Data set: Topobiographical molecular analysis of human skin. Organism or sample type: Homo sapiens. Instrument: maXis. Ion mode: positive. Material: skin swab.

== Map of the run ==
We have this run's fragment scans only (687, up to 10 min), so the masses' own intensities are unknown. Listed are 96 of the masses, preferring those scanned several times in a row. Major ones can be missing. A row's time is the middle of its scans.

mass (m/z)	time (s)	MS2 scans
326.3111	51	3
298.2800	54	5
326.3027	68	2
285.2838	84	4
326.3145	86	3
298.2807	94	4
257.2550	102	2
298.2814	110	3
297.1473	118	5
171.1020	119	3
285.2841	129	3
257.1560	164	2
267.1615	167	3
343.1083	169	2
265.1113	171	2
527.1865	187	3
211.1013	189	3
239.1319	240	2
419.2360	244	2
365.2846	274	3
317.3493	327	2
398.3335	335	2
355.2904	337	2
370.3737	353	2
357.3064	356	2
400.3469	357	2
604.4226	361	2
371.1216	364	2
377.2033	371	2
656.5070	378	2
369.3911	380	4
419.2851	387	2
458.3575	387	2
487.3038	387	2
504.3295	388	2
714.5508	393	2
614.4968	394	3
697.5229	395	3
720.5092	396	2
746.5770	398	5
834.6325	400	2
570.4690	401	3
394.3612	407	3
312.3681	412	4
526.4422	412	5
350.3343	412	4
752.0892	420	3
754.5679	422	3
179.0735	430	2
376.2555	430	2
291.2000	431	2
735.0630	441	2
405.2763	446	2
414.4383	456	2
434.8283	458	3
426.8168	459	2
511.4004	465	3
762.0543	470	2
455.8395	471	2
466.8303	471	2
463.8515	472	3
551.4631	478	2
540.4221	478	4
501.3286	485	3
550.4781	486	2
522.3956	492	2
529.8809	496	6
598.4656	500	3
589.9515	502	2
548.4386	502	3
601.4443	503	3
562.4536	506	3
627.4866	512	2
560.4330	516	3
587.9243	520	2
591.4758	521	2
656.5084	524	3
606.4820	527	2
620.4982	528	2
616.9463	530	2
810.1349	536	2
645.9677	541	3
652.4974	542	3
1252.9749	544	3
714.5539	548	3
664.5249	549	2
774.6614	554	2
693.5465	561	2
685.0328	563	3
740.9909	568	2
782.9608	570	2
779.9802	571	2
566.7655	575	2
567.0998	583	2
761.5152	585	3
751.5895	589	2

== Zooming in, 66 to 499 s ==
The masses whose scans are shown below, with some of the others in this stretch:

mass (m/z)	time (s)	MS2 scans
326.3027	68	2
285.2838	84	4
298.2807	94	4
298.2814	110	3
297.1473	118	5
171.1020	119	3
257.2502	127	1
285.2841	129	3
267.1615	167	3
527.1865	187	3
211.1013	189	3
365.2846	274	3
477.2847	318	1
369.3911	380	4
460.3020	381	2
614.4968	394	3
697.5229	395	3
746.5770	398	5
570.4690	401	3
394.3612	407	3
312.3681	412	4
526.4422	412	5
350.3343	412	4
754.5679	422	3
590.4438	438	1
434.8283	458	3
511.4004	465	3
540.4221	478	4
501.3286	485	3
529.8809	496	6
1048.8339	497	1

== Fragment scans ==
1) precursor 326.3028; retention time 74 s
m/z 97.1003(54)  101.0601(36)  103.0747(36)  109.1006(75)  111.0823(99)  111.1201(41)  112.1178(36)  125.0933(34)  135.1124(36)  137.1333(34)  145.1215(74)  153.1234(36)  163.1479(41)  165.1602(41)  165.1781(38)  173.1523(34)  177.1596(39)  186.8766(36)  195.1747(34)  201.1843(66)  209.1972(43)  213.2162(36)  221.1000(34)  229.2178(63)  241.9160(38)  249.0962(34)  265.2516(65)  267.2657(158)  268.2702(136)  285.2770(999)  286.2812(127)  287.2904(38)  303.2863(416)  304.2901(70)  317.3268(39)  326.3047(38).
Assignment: Best ion formula, uncertain: C20H40NO2+. This scan alone may not settle the call.
Possible structures for C20H36O2 [M+NH4]+ (probability):
Sclareol, C=CC(C)(O)CCC1C(C)(O)CCC2C(C)(C)CCCC21C 0.19
other 0.81
Peak formulas, by exact mass:
m/z 326.3047 precursor
m/z 285.2770 C18H37O2+
m/z 267.2657 C18H35O+
m/z 265.2516 C18H33O+
m/z 201.1843 C12H25O2+
m/z 163.1479 C12H19+
m/z 145.1215 C8H17O2+
m/z 109.1006 C8H13+
m/z 97.1003 C7H13+

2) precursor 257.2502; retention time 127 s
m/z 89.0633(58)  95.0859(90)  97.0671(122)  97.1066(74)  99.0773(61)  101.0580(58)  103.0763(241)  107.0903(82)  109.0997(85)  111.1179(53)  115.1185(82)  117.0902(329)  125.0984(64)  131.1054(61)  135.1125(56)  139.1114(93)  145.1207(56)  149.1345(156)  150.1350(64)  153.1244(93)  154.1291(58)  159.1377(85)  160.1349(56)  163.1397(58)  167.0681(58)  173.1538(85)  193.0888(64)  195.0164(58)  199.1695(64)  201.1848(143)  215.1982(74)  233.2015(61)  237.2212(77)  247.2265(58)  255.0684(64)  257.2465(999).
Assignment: Likely formula C16H32O2 ([M+H]+, ion C16H33O2+).

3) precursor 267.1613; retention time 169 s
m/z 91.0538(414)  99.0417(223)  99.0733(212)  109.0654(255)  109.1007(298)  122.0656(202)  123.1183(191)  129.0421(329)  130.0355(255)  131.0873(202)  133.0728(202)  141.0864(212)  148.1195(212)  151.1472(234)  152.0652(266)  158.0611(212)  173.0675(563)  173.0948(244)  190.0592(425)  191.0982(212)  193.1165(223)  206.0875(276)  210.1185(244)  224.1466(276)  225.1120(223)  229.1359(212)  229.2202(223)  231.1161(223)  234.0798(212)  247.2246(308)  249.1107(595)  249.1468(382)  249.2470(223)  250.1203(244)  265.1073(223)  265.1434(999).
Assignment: Best ion formula, uncertain: C15H23O4+. This scan alone may not settle the call.

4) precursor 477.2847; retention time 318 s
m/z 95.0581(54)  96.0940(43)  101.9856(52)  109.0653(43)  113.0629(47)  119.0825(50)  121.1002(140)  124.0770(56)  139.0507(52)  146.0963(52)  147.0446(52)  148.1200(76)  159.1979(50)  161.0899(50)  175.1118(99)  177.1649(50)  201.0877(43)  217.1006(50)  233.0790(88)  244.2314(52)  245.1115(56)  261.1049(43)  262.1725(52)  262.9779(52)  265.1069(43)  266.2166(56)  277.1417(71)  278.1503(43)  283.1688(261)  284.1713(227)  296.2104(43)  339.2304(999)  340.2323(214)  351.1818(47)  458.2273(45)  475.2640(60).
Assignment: Best ion formula, uncertain: C27H41O7+.
Peak formulas, by exact mass:
m/z 351.1818 C19H27O6+
m/z 339.2304 C23H31O2+
m/z 283.1688 C19H23O2+
m/z 277.1417 C16H21O4+
m/z 265.1069 C14H17O5+
m/z 233.0790 C13H13O4+
m/z 217.1006 C17H13+
m/z 201.0877 C13H13O2+
m/z 177.1649 C13H21+
m/z 175.1118 C12H15O+
m/z 147.0446 C9H7O2+
m/z 121.1002 C9H13+
m/z 109.0653 C7H9O+

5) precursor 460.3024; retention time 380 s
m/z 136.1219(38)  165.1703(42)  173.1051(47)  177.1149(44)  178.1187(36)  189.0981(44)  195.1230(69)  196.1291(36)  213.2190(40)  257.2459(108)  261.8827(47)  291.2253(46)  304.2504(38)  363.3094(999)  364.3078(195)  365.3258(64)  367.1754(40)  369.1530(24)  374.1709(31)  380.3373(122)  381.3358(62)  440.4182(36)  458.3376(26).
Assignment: Best ion formula, uncertain: C20H47NO8P+. Another ion of the same compound would help confirm this.
Peak formulas, by exact mass:
m/z 364.3078 C19H42NO5+
m/z 363.3094 C20H43O5+
m/z 257.2459 C16H33O2+
m/z 213.2190 C14H29O+
m/z 195.1230 C8H19O5+

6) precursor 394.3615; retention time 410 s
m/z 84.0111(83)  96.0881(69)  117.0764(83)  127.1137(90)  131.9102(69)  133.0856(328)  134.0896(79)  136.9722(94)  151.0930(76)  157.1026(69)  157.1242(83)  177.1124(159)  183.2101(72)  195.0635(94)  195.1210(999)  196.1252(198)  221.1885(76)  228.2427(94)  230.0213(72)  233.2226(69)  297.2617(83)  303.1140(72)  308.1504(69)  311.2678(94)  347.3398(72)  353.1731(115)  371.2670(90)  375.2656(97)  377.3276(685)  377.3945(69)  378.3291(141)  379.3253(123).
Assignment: Best ion formula, uncertain: C23H49NNaO2+. Another ion of the same compound would help confirm this.

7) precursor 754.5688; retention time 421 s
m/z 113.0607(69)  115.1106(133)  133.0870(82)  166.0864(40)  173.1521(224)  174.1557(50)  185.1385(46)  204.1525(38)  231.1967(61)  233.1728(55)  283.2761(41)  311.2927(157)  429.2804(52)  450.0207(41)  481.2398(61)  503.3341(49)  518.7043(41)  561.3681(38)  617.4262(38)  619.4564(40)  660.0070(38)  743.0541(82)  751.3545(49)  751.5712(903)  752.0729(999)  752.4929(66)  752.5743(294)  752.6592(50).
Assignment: Best ion formula, uncertain: C39H80NO12+. Another ion of the same compound would help confirm this.

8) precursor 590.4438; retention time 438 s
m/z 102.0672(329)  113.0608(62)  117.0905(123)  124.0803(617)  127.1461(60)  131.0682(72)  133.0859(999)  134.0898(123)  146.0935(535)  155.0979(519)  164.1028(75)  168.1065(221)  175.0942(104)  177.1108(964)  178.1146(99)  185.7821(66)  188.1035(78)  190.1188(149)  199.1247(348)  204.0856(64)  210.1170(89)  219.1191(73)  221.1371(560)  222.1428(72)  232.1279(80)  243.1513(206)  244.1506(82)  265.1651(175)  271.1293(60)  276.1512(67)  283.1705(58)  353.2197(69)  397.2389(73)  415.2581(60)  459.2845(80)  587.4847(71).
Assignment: Best ion formula, uncertain: C35H60NO6+. This spectrum alone may not be enough to confirm it.
Peak formulas, by exact mass:
m/z 283.1705 C19H23O2+
m/z 271.1293 C17H19O3+
m/z 265.1651 C12H25O6+
m/z 244.1506 C12H22NO4+
m/z 219.1191 C10H19O5+
m/z 204.0856 C8H14NO5+
m/z 175.0942 C8H15O4+
m/z 131.0682 C6H11O3+
m/z 127.1461 C9H19+
m/z 117.0905 C6H13O2+
m/z 113.0608 C6H9O2+

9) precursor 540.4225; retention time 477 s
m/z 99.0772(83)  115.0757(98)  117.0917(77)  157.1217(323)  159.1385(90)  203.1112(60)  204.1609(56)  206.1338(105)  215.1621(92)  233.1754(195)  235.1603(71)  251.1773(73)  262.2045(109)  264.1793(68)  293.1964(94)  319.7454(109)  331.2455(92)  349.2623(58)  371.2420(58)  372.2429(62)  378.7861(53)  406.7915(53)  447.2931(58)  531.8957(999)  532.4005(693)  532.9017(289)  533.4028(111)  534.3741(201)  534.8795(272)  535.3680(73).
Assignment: Best ion formula, uncertain: C29H59NNaO6+. Another ion of the same compound would help confirm this. Much of the strong signal is not assigned to this ion.

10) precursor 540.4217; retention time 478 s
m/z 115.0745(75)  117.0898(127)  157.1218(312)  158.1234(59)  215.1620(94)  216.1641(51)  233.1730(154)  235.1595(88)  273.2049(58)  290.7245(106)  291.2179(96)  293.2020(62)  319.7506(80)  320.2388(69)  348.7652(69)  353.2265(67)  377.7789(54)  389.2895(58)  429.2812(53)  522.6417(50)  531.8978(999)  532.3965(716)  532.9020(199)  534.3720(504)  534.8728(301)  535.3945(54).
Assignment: Best ion formula, uncertain: C29H59NNaO6+. Another ion of the same compound would help confirm this. Much of the strong signal is not assigned to this ion.

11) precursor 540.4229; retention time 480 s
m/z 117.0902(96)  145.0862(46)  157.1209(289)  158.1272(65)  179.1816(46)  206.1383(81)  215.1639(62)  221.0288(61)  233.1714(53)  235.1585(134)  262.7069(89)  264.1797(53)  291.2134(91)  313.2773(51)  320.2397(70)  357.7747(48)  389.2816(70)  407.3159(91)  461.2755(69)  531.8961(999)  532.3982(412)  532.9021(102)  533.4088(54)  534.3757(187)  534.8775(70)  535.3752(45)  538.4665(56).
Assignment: Best ion formula, uncertain: C29H59NNaO6+. Another ion of the same compound would help confirm this. Much of the strong signal is not assigned to this ion.

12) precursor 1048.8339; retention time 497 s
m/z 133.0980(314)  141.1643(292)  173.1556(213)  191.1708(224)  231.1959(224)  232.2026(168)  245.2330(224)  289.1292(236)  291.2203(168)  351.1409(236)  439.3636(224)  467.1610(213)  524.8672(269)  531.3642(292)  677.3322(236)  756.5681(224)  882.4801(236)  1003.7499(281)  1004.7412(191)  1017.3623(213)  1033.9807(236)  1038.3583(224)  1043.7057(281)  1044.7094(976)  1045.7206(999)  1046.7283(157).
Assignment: Best ion formula, uncertain: C67H111NNaO6+. Another ion of the same compound would help confirm this.

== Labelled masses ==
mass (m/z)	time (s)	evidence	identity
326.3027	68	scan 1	tentatively C20H40NO2+
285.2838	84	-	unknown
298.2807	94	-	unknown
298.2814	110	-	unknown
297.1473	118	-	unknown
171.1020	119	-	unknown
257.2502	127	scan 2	probably C16H32O2 [M+H]+
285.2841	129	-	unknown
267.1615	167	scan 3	tentatively C15H23O4+
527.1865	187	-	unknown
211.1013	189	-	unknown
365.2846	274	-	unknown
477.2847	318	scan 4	tentatively C27H41O7+
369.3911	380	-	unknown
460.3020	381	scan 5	tentatively C20H47NO8P+
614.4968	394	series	probably an ethoxylated polymer, one of a series 44.026 Da apart in neutral mass
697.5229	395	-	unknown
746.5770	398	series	probably an ethoxylated polymer, one of a series 44.026 Da apart in neutral mass
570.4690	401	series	probably an ethoxylated polymer, one of a series 44.026 Da apart in neutral mass
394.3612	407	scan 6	tentatively C23H49NNaO2+, in a PEG-type series, so probably a contaminant
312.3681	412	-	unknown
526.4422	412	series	probably an ethoxylated polymer, one of a series 44.026 Da apart in neutral mass
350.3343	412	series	probably an ethoxylated polymer, one of a series 44.026 Da apart in neutral mass
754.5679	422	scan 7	tentatively C39H80NO12+
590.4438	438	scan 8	tentatively C35H60NO6+
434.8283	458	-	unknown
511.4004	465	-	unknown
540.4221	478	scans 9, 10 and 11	tentatively C29H59NNaO6+ (the spectrum may be mixed)
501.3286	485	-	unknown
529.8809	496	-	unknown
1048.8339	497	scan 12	tentatively C67H111NNaO6+